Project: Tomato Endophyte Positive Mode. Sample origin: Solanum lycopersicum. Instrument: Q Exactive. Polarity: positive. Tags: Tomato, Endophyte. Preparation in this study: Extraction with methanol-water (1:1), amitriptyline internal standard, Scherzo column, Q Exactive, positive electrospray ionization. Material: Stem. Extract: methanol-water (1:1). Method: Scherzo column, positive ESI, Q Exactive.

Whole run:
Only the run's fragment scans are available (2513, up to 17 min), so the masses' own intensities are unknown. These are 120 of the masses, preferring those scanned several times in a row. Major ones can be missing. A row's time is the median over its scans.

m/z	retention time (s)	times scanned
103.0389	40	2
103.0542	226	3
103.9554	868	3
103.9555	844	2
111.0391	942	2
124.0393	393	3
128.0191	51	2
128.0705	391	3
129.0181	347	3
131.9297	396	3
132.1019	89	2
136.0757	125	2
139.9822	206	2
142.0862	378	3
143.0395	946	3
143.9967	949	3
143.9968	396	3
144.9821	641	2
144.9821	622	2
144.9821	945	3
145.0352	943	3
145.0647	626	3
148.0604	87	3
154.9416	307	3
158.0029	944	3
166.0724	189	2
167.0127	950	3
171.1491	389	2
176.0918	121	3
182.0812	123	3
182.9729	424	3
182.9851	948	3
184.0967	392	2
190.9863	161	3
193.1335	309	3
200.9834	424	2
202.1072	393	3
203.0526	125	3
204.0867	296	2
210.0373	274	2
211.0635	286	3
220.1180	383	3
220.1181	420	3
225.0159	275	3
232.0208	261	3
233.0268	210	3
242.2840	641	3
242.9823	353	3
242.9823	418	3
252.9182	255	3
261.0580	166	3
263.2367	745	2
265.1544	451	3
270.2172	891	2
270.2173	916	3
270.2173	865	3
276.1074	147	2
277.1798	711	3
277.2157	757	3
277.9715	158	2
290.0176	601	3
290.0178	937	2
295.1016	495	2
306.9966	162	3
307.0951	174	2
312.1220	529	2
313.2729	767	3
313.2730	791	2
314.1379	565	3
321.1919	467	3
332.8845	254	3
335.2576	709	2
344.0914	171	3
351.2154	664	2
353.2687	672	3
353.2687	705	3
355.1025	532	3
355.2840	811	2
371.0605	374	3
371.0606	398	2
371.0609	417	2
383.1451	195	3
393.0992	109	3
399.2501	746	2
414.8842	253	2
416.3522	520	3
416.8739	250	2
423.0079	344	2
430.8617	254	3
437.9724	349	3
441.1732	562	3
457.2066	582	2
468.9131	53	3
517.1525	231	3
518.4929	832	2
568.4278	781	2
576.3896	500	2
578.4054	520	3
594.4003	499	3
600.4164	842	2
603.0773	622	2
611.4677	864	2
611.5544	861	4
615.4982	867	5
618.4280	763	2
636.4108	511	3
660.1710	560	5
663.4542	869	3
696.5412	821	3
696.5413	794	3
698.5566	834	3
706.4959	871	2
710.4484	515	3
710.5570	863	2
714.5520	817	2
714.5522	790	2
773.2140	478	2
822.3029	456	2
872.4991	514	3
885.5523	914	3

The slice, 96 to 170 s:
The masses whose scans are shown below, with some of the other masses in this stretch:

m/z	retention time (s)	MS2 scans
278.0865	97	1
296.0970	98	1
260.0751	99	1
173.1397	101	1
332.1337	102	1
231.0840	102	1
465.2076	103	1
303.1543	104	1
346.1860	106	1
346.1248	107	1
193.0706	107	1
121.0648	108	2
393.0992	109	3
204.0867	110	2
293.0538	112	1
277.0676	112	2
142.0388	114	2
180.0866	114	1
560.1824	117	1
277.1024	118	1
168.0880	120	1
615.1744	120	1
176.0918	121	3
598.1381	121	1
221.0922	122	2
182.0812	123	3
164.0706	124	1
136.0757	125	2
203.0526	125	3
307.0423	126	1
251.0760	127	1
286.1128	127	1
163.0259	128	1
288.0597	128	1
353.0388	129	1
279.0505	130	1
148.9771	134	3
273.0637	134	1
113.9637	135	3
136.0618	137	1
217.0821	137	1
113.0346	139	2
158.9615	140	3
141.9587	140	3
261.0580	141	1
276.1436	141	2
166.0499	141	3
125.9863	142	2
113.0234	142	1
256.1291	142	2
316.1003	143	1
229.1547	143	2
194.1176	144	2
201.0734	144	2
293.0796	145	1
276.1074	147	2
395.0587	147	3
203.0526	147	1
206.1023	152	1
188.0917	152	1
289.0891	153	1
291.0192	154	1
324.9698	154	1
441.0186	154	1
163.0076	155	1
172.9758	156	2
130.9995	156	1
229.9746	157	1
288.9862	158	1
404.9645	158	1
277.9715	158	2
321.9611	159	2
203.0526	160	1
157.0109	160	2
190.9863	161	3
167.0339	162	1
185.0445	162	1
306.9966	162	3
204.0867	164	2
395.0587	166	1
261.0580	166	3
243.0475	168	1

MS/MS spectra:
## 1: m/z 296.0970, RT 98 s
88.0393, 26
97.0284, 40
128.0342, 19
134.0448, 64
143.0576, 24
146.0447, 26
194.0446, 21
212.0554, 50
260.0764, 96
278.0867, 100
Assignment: Likely formula C10H17NO9 ([M+H]+, ion C10H18NO9+).
Peaks:
278.0867 C10H16NO8+ (loss of H2O)
260.0764 C10H14NO7+ (loss of 2 H2O)
212.0554 C9H10NO5+
194.0446 C9H8NO4+
146.0447 C5H8NO4+ (loss of C5H10O5)
134.0448 C4H8NO4+ (loss of C6H10O5)
128.0342 C5H6NO3+ (loss of C5H12O6)
97.0284 C5H5O2+ (loss of C5H13NO7)
88.0393 C3H6NO2+
Structure candidates for C10H17NO9 [M+H]+, most likely first:
27% O=C(O)CC(NCC(=O)C(O)C(O)C(O)CO)C(=O)O
6% O=C(O)CC(NCC1(O)OC(CO)C(O)C1O)C(=O)O
67% something else

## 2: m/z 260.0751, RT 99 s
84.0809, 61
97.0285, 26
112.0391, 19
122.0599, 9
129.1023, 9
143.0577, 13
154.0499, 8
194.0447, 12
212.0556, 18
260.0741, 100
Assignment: Elutes with scan 1, and together they fit one molecule, C10H17NO9, as [M+H]+ there and [M+H-2H2O]+ here. Without that clue: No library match. Candidate ion formulas, none certain: C8H15NNaO7+ 0.19. Fragments with one fitting formula: 154.0499 C7H8NO3+, 122.0599 C7H8NO+, 112.0391 C5H6NO2+, 97.0285 C5H5O2+, 84.0809 C5H10N+. Commonly read as 84.0809 (lysine or pipecolate immonium), though other structures fit.

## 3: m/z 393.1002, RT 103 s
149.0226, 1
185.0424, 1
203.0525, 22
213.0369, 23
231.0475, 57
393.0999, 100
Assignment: Likely formula C13H22O12 ([M+Na]+, ion C13H22NaO12+).
Peaks:
393.0999 C13H22NaO12+ (precursor)
231.0475 C7H12NaO7+ (loss of C6H10O5)
213.0369 C7H10NaO6+ (loss of C6H12O6)
203.0525 C6H12NaO6+ (loss of C7H10O6)

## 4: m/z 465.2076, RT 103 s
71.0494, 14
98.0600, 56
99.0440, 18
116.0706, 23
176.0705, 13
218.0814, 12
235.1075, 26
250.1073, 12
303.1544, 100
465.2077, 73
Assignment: [M+H]+ of C19H32N2O11; a weak lead is COC1=C(NC(CCC(N)=O)COC2OC(CO)C(O)C(O)C2O)CC(O)(CO)CC1=O or something close to it.
Peaks:
465.2077 C19H33N2O11+ (precursor)
303.1544 C13H23N2O6+ (loss of C6H10O5)
250.1073 C13H16NO4+
235.1075 C12H15N2O3+
218.0814 C12H12NO3+
176.0705 C10H10NO2+
116.0706 C5H10NO2+
99.0440 C5H7O2+
98.0600 C5H8NO+
71.0494 C4H7O+
Structure candidates for C19H32N2O11 [M+H]+, most likely first:
18% COC1=C(NC(CCC(N)=O)COC2OC(CO)C(O)C(O)C2O)CC(O)(CO)CC1=O
13% COC1=C(NC(CCC(N)=O)COC2C(CO)OC(O)C(O)C2O)CC(O)(CO)CC1=O
69% something else

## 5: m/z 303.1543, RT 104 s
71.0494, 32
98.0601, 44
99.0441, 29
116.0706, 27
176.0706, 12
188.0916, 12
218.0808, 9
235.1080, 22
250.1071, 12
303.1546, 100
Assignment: Tentatively Mycosporine glutaminol, COC1=C(NC(CO)CCC(N)=O)CC(O)(CO)CC1=O (C13H22N2O6, [M+H]+). Likely class: Carboxylic acids and derivatives.
Peaks:
303.1546 C13H23N2O6+ (precursor)
250.1071 C13H16NO4+ (loss of 2 H2O + NH3)
235.1080 C12H15N2O3+
218.0808 C12H12NO3+
188.0916 C8H14NO4+ (loss of C5H9NO2)
176.0706 C10H10NO2+
116.0706 C5H10NO2+ (loss of C8H13NO4)
99.0441 C5H7O2+
98.0601 C5H8NO+
71.0494 C4H7O+
Structure candidates for C13H22N2O6 [M+H]+, most likely first:
62% Mycosporine glutaminol, COC1=C(NC(CO)CCC(N)=O)CC(O)(CO)CC1=O
7% Mycosporine-ornithine, COC1=C(NCCCC(N)C(=O)O)CC(O)(CO)CC1=O
31% something else

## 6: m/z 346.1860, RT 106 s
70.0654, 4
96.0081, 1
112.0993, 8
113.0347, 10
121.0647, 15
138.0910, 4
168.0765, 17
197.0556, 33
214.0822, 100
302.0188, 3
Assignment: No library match. Formula: undetermined. Fragments with one fitting formula: 168.0765 C7H10N3O2+, 121.0647 C8H9O+, 113.0347 C4H5N2O2+.

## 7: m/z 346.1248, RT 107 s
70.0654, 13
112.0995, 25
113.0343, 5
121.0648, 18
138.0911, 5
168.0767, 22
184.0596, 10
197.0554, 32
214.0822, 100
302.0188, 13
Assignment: Tentatively 3-(3-amino-3-carboxypropyl)uridine, NC(CCn1c(=O)ccn(C2OC(CO)C(O)C2O)c1=O)C(=O)O (C13H19N3O8, [M+H]+).
Peaks:
214.0822 C8H12N3O4+ (loss of C5H8O4)
197.0554 C8H9N2O4+ (loss of C5H11NO4)
184.0596 C8H10NO4+ (loss of C5H10N2O4)
168.0767 C7H10N3O2+ (loss of C6H10O6)
138.0911 C8H12NO+
121.0648 C8H9O+
113.0343 C4H5N2O2+
70.0654 C4H8N+
Structure candidates for C13H19N3O8 [M+H]+, most likely first:
59% 3-(3-amino-3-carboxypropyl)uridine, NC(CCn1c(=O)ccn(C2OC(CO)C(O)C2O)c1=O)C(=O)O
41% something else

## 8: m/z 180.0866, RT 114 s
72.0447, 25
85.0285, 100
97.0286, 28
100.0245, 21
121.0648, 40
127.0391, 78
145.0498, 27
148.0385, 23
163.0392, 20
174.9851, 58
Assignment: Likely formula C6H13NO5 ([M+H]+, ion C6H14NO5+).
Peaks:
145.0498 C6H9O4+ (loss of H2O + NH3)
127.0391 C6H7O3+ (loss of 2 H2O + NH3)
97.0286 C5H5O2+
85.0285 C4H5O2+
72.0447 C3H6NO+ (loss of C3H8O4)

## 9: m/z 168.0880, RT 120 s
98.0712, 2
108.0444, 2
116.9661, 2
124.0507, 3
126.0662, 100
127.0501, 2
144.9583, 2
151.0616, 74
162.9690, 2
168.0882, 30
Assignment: Likely formula C6H9N5O ([M+H]+, ion C6H10N5O+).
Peaks:
168.0882 C6H10N5O+ (precursor)
151.0616 C6H7N4O+ (loss of NH3)
126.0662 C5H8N3O+ (loss of CH2N2)

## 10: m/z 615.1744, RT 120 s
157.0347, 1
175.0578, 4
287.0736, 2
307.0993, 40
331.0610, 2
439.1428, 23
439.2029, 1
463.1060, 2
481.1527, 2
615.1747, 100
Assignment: Likely formula C21H36O19 ([M+Na]+, ion C21H36NaO19+).
Peaks:
615.1747 C21H36NaO19+ (precursor)
481.1527 C17H30NaO14+ (loss of C4H6O5)
463.1060 C16H24NaO14+ (loss of C5H12O5)
439.1428 C15H28NaO13+ (loss of C6H8O6)
331.0610 C20H11O5+
307.0993 C10H20NaO9+
287.0736 C10H16NaO8+
175.0578 C5H12NaO5+

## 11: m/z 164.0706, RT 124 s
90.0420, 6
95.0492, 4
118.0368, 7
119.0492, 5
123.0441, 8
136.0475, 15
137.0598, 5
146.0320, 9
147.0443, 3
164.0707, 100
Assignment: Best ion formula, uncertain: C9H10NO2+.

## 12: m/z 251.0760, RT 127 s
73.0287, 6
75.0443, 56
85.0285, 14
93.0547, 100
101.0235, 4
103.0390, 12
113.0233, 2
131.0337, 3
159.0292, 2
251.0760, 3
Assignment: Best ion formula, uncertain: C9H15O8+.
Peaks:
251.0760 C9H15O8+ (precursor)
103.0390 C4H7O3+ (loss of C5H8O5)
93.0547 C3H9O3+ (loss of C6H6O5)
85.0285 C4H5O2+ (loss of C5H10O6)
75.0443 C3H7O2+ (loss of C6H8O6)
73.0287 C3H5O2+ (loss of C6H10O6)
Structure candidates for C9H14O8 [M+H]+, most likely first:
19% O=C1OC(C(O)CO)C(OCC(O)CO)=C1O
12% O=C1OC(C(O)CO)C(O)=C1OCC(O)CO
5% O=C1OC(C(CO)OCC(O)CO)C(O)=C1O
64% something else

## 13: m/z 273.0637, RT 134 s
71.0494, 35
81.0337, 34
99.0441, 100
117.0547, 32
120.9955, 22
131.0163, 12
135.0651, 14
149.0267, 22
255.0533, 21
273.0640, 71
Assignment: Likely formula C8H16O8S ([M+H]+, ion C8H17O8S+). Likely class: Organooxygen compounds.
Peaks:
273.0640 C8H17O8S+ (precursor)
255.0533 C8H15O7S+ (loss of H2O)
149.0267 C5H9O3S+ (loss of C3H8O5)
135.0651 C5H11O4+ (loss of C3H6O4S)
131.0163 C5H7O2S+
120.9955 C3H5O3S+ (loss of C5H12O5)
117.0547 C5H9O3+ (loss of C3H8O5S)
99.0441 C5H7O2+
81.0337 C5H5O+
71.0494 C4H7O+
Structure candidates for C8H16O8S [M+H]+, most likely first:
17% O=C(O)C(O)CS(=O)CC(O)C(O)C(O)CO (in silico)
83% something else

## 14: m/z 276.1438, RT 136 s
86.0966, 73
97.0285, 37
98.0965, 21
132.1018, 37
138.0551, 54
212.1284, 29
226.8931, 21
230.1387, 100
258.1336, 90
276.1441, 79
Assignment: The ion is C12H22NO6+.
Peaks:
276.1441 C12H22NO6+ (precursor)
258.1336 C12H20NO5+ (loss of H2O)
230.1387 C11H20NO4+ (loss of CH2O2)
212.1284 C11H18NO3+ (loss of CH2O2 + H2O)
138.0551 C7H8NO2+
132.1018 C6H14NO2+ (loss of C6H8O4)
98.0965 C6H12N+ (loss of C6H10O6)
97.0285 C5H5O2+ (loss of C7H17NO4)
86.0966 C5H12N+ (loss of C7H10O6)

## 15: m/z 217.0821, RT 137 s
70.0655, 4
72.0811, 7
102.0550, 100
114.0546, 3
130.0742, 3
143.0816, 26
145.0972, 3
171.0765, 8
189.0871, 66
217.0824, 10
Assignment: Likely formula C8H12N2O5 ([M+H]+, ion C8H13N2O5+).
Peaks:
217.0824 C8H13N2O5+ (precursor)
189.0871 C7H13N2O4+ (loss of CO)
171.0765 C7H11N2O3+ (loss of CH2O2)
143.0816 C6H11N2O2+ (loss of C2H2O3)
102.0550 C4H8NO2+ (loss of C4H5NO3)
72.0811 C4H10N+ (loss of C4H3NO5)
70.0655 C4H8N+ (loss of C4H5NO5)
Structure candidates, most likely first:
22% 2-[4-(carboxymethyl)-3-oxopiperazin-1-yl]acetic acid, O=C(O)CN1CCN(CC(=O)O)C(=O)C1 as [M+H]+
11% Ethylenediaminetriacetic acid, O=C(O)CNCCN(CC(=O)O)CC(=O)O as [M+H-H2O]+
67% something else

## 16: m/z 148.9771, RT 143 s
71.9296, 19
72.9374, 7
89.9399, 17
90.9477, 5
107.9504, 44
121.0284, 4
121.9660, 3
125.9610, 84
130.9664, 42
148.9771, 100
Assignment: Likely iron adduct ion: FeC2H7NO3+.

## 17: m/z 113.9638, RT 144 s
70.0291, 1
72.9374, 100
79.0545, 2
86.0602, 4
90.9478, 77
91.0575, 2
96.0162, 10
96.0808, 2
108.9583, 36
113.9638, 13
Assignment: Likely iron adduct ion: FeC2H4NO+.

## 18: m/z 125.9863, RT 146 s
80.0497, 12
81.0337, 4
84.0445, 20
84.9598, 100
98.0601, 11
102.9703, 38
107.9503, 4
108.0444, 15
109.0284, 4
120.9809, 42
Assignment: Likely calcium adduct ion: CaC3H4NO2+.

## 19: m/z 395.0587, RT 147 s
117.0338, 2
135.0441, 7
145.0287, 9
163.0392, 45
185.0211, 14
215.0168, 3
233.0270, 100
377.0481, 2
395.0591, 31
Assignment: Tentatively 2-O-caffeoylglucaric acid, O=C(C=Cc1ccc(O)c(O)c1)OC(C(=O)O)C(O)C(O)C(O)C(=O)O (C15H16O11, [M+Na]+).
Peaks:
395.0591 C15H16NaO11+ (precursor)
233.0270 C6H10NaO8+ (loss of C9H6O3)
185.0211 C9H6NaO3+
163.0392 C9H7O3+
145.0287 C9H5O2+
135.0441 C8H7O2+
Structure candidates for C15H16O11 [M+Na]+, most likely first:
60% 2-O-caffeoylglucaric acid, O=C(C=Cc1ccc(O)c(O)c1)OC(C(=O)O)C(O)C(O)C(O)C(=O)O
4% O=C(C=Cc1ccc(O)c(O)c1)OC(=O)C(O)C(O)C(O)C(O)C(=O)O
36% something else

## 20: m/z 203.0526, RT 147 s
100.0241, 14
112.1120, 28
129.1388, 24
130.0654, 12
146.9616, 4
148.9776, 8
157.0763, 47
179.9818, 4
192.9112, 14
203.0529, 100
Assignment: Best ion formula, uncertain: C6H12NaO6+. A better scan would help confirm this.

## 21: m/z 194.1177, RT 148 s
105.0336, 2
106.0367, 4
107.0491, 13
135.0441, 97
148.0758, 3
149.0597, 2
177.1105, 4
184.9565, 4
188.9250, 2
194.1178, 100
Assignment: [M]+ of C11H16NO2; a weak lead is (4-carboxyphenyl)methyl-trimethylazanium, C[N+](C)(C)Cc1ccc(C(=O)O)cc1 or something close to it.
Peaks:
194.1178 C11H16NO2+ (precursor)
135.0441 C8H7O2+ (loss of C3H9N)
107.0491 C7H7O+ (loss of C4H9NO)
Structure candidates for C11H16NO2 [M]+, most likely first:
33% (4-carboxyphenyl)methyl-trimethylazanium, C[N+](C)(C)Cc1ccc(C(=O)O)cc1
6% (3-carboxyphenyl)methyl-trimethylazanium, C[N+](C)(C)Cc1cccc(C(=O)O)c1
61% something else

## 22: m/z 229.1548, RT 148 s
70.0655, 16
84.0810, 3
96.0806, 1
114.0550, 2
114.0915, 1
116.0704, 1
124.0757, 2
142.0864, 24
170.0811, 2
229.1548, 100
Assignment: Tentatively Tmap, CC(C(=O)N1CCCC1C(=O)[O-])[N+](C)(C)C (C11H21N2O3, [M]+). Likely class: Carboxylic acids and derivatives.
Peaks:
229.1548 C11H21N2O3+ (precursor)
170.0811 C8H12NO3+ (loss of C3H9N)
142.0864 C7H12NO2+ (loss of C4H9NO)
124.0757 C7H10NO+ (loss of C4H11NO2)
114.0550 C5H8NO2+ (loss of C6H13NO)
84.0810 C5H10N+ (loss of C6H11NO3)
70.0655 C4H8N+ (loss of C7H13NO3)
Structure candidates for C11H20N2O3 [M]+, most likely first:
69% Tmap, CC(C(=O)N1CCCC1C(=O)[O-])[N+](C)(C)C
31% something else

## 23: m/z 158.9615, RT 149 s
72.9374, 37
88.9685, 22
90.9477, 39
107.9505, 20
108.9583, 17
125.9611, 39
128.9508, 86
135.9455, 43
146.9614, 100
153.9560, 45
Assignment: Likely salt cluster ion.

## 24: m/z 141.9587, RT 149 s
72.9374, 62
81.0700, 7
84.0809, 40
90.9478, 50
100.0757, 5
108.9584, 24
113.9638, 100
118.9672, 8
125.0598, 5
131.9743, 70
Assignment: Likely inorganic or metal-containing ion.

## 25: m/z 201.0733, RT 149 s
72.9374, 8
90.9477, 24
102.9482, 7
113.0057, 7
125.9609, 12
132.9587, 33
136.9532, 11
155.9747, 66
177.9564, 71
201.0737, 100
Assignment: Likely inorganic or metal-containing ion. A better scan would help confirm this.

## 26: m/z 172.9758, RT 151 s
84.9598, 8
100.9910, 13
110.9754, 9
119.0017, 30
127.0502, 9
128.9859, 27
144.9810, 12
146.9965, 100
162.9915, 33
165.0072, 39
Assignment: Likely calcium adduct ion: CaC4H5O5+.

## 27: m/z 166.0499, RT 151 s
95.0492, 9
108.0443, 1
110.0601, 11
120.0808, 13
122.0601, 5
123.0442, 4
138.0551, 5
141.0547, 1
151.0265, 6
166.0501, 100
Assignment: Likely formula C8H7NO3 ([M+H]+, ion C8H8NO3+).
Peaks:
166.0501 C8H8NO3+ (precursor)
151.0265 C7H5NO3+•
138.0551 C7H8NO2+ (loss of CO)
123.0442 C7H7O2+ (loss of HNCO)
122.0601 C7H8NO+ (loss of CO2)
110.0601 C6H8NO+ (loss of C2O2)
108.0443 C6H6NO+ (loss of C2H2O2)
95.0492 C6H7O+ (loss of C2HNO2)
Structure candidates for C8H7NO3 [M+H]+, most likely first:
45% Coixol, COc1ccc2nc(O)oc2c1
11% 5-methoxy-3H-1,3-benzoxazol-2-one, COc1ccc2oc(=O)[nH]c2c1
44% something else

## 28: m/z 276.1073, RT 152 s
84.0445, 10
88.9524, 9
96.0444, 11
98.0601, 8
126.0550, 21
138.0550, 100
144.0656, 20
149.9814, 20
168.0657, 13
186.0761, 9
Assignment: Tentatively N-Acetylmuramic Acid, CC(=O)NC1C(O)OC(CO)C(O)C1OC(C)C(=O)O (C11H19NO8, [M+H-H2O]+).
Peaks:
186.0761 C8H12NO4+ (loss of C3H6O3)
168.0657 C8H10NO3+ (loss of C3H8O4)
144.0656 C6H10NO3+ (loss of C5H8O4)
138.0550 C7H8NO2+ (loss of C4H10O5)
126.0550 C6H8NO2+ (loss of C5H10O5)
98.0601 C5H8NO+ (loss of C6H10O6)
96.0444 C5H6NO+ (loss of C6H12O6)
84.0445 C4H6NO+ (loss of C7H12O6)
Structure candidates, most likely first:
64% N-Acetylmuramic Acid, CC(=O)NC1C(O)OC(CO)C(O)C1OC(C)C(=O)O as [M+H-H2O]+
13% CC(O)=NC1C2OCC(O2)C(O)C1OC(C)C(=O)O as [M+H]+
23% something else

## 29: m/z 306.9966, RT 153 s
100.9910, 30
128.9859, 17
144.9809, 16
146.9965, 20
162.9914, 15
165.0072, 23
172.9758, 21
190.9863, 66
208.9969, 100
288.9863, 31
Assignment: Likely calcium adduct ion: CaC8H11O10+.

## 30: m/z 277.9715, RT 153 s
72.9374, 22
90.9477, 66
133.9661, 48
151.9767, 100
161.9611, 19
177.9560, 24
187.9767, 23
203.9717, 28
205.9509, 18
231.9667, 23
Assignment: Likely inorganic or metal-containing ion.

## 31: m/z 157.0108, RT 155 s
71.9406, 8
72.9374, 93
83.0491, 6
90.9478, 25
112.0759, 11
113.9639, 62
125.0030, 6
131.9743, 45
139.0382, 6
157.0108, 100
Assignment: Likely inorganic or metal-containing ion.

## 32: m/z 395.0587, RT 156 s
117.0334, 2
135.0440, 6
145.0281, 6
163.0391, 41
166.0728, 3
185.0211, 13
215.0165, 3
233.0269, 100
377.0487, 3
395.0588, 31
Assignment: Tentatively 2-O-caffeoylglucaric acid, O=C(C=Cc1ccc(O)c(O)c1)OC(C(=O)O)C(O)C(O)C(O)C(=O)O (C15H16O11, [M+Na]+). Likely class: Organooxygen compounds.
Peaks:
395.0588 C15H16NaO11+ (precursor)
233.0269 C6H10NaO8+ (loss of C9H6O3)
185.0211 C9H6NaO3+
163.0391 C9H7O3+
145.0281 C9H5O2+
135.0440 C8H7O2+
Structure candidates for C15H16O11 [M+Na]+, most likely first:
60% 2-O-caffeoylglucaric acid, O=C(C=Cc1ccc(O)c(O)c1)OC(C(=O)O)C(O)C(O)C(O)C(=O)O
4% O=C(C=Cc1ccc(O)c(O)c1)OC(=O)C(O)C(O)C(O)C(O)C(=O)O
36% something else

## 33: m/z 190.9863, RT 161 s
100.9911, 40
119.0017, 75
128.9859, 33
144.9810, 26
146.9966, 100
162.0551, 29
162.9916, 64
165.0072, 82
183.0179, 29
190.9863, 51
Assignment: Likely calcium adduct ion: CaC4H7O6+.

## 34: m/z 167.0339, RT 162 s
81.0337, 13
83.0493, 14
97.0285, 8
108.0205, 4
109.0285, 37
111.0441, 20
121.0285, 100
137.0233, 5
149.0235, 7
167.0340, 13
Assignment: The ion is C8H7O4+.
Peaks:
167.0340 C8H7O4+ (precursor)
149.0235 C8H5O3+ (loss of H2O)
137.0233 C7H5O3+ (loss of CH2O)
121.0285 C7H5O2+ (loss of CH2O2)
111.0441 C6H7O2+ (loss of C2O2)
109.0285 C6H5O2+ (loss of C2H2O2)
97.0285 C5H5O2+ (loss of C3H2O2)
83.0493 C5H7O+ (loss of C3O3)
81.0337 C5H5O+ (loss of C3H2O3)

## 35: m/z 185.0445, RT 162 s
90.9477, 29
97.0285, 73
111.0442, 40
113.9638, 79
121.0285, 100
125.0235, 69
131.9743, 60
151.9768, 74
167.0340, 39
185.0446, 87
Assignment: The ion is C8H9O5+.
Peaks:
185.0446 C8H9O5+ (precursor)
167.0340 C8H7O4+ (loss of H2O)
125.0235 C6H5O3+ (loss of C2H4O2)
121.0285 C7H5O2+ (loss of CH2O2 + H2O)
111.0442 C6H7O2+ (loss of C2H2O3)
97.0285 C5H5O2+ (loss of C3H4O3)

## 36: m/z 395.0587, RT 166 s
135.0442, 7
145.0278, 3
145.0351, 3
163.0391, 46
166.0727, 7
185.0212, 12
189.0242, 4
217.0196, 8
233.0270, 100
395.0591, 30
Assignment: Tentatively 2-O-caffeoylglucaric acid, O=C(C=Cc1ccc(O)c(O)c1)OC(C(=O)O)C(O)C(O)C(O)C(=O)O (C15H16O11, [M+Na]+).
Peaks:
395.0591 C15H16NaO11+ (precursor)
233.0270 C6H10NaO8+ (loss of C9H6O3)
185.0212 C9H6NaO3+
163.0391 C9H7O3+
135.0442 C8H7O2+
Structure candidates for C15H16O11 [M+Na]+, most likely first:
59% 2-O-caffeoylglucaric acid, O=C(C=Cc1ccc(O)c(O)c1)OC(C(=O)O)C(O)C(O)C(O)C(=O)O
4% O=C(C=Cc1ccc(O)c(O)c1)OC(=O)C(O)C(O)C(O)C(O)C(=O)O
37% something else

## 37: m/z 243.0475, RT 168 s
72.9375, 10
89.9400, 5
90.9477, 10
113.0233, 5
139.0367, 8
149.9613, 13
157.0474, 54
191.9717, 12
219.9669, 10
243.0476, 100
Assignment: Likely formula C8H12O7 ([M+Na]+, ion C8H12NaO7+).
Peaks:
243.0476 C8H12NaO7+ (precursor)
157.0474 C5H10NaO4+ (loss of C3H2O3)
139.0367 C5H8NaO3+ (loss of C3H4O4)
113.0233 C5H5O3+ (loss of C3H7NaO4)

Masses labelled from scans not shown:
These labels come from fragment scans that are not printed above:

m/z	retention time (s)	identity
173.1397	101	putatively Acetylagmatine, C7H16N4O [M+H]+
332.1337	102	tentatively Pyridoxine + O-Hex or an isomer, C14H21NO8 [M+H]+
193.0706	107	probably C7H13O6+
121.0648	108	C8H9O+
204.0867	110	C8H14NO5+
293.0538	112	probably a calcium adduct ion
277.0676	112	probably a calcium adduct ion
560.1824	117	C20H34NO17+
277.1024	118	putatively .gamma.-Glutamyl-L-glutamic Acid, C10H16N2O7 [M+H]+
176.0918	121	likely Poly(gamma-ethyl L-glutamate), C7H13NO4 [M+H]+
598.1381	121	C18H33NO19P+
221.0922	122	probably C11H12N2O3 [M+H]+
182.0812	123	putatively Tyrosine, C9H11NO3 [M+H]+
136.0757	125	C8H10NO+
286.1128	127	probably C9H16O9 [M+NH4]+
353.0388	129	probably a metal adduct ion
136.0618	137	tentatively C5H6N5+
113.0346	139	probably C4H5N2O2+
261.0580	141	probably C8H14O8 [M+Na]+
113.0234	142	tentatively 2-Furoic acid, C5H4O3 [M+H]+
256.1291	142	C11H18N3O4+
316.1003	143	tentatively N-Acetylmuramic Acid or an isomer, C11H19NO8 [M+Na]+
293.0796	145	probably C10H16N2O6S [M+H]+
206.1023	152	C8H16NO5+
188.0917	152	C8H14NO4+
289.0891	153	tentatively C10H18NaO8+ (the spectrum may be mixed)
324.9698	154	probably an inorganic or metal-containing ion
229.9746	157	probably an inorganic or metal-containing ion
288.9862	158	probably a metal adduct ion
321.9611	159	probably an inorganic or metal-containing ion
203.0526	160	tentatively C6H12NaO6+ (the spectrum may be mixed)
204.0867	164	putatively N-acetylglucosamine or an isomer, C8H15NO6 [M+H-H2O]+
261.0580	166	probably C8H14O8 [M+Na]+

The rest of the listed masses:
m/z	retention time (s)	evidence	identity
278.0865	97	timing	probably [M+H-H2O]+ of the molecule that gives 296.0970 (C10H17NO9)
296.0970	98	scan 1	probably C10H17NO9 [M+H]+
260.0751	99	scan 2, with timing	probably [M+H-2H2O]+ of the molecule that gives 296.0970 (C10H17NO9)
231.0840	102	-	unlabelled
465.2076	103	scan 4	tentatively COC1=C(NC(CCC(N)=O)COC2OC(CO)C(O)C(O)C2O)CC(O)(CO)CC1=O or an isomer, C19H32N2O11 [M+H]+
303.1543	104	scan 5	tentatively Mycosporine glutaminol, C13H22N2O6 [M+H]+
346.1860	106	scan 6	unlabelled
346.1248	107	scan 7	tentatively 3-(3-amino-3-carboxypropyl)uridine, C13H19N3O8 [M+H]+
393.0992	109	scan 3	probably C13H22O12 [M+Na]+
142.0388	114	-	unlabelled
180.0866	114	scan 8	probably C6H13NO5 [M+H]+
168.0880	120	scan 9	probably C6H9N5O [M+H]+
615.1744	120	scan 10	probably C21H36O19 [M+Na]+
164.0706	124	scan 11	tentatively C9H10NO2+
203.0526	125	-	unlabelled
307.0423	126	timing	probably [M+K]+ of the molecule that gives 286.1128 (C9H16O9)
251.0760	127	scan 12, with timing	probably [M+H-H2O]+ of the molecule that gives 286.1128 (C9H16O9)
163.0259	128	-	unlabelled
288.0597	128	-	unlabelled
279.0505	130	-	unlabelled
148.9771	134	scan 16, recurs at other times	probably an iron adduct ion (perhaps background, or a peak's tail)
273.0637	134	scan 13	probably C8H16O8S [M+H]+
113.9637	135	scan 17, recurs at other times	probably an iron adduct ion (perhaps background, or a peak's tail)
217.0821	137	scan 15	probably C8H12N2O5 [M+H]+
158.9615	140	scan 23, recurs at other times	probably a salt cluster ion (perhaps background, or a peak's tail)
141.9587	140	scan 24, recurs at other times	probably an inorganic or metal-containing ion (perhaps background, or a peak's tail)
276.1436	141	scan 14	C12H22NO6+
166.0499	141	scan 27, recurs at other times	probably C8H7NO3 [M+H]+ (perhaps background, or a peak's tail)
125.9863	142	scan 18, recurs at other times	probably a calcium adduct ion (perhaps background, or a peak's tail)
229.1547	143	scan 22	tentatively Tmap, C11H21N2O3 [M]+
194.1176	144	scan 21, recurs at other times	tentatively (4-carboxyphenyl)methyl-trimethylazanium or an isomer, C11H16NO2 [M]+, usually a lab contaminant (perhaps background, or a peak's tail)
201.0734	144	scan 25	probably an inorganic or metal-containing ion
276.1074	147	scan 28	tentatively N-Acetylmuramic Acid, C11H19NO8 [M+H-H2O]+
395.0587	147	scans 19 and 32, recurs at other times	tentatively 2-O-caffeoylglucaric acid, C15H16O11 [M+Na]+ (perhaps background, or a peak's tail)
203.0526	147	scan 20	tentatively C6H12NaO6+
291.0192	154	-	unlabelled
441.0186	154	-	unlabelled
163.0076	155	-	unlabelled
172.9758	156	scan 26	probably a calcium adduct ion
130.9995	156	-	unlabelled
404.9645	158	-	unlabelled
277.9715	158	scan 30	probably an inorganic or metal-containing ion
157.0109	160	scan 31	probably an inorganic or metal-containing ion
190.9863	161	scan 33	probably a calcium adduct ion
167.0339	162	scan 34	C8H7O4+
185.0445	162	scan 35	C8H9O5+
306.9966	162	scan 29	probably a calcium adduct ion
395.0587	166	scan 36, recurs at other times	tentatively 2-O-caffeoylglucaric acid, C15H16O11 [M+Na]+ (perhaps background, or a peak's tail)
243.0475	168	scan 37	probably C8H12O7 [M+Na]+

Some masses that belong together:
- At 98 s, 3 masses probably come from one molecule, C10H17NO9: 296.0970 [M+H]+, 278.0865 [M+H-H2O]+ and 260.0751 [M+H-2H2O]+.
- At 127 s, 3 masses probably come from one molecule, C9H16O9: 286.1128 [M+NH4]+, 307.0423 [M+K]+ and 251.0760 [M+H-H2O]+.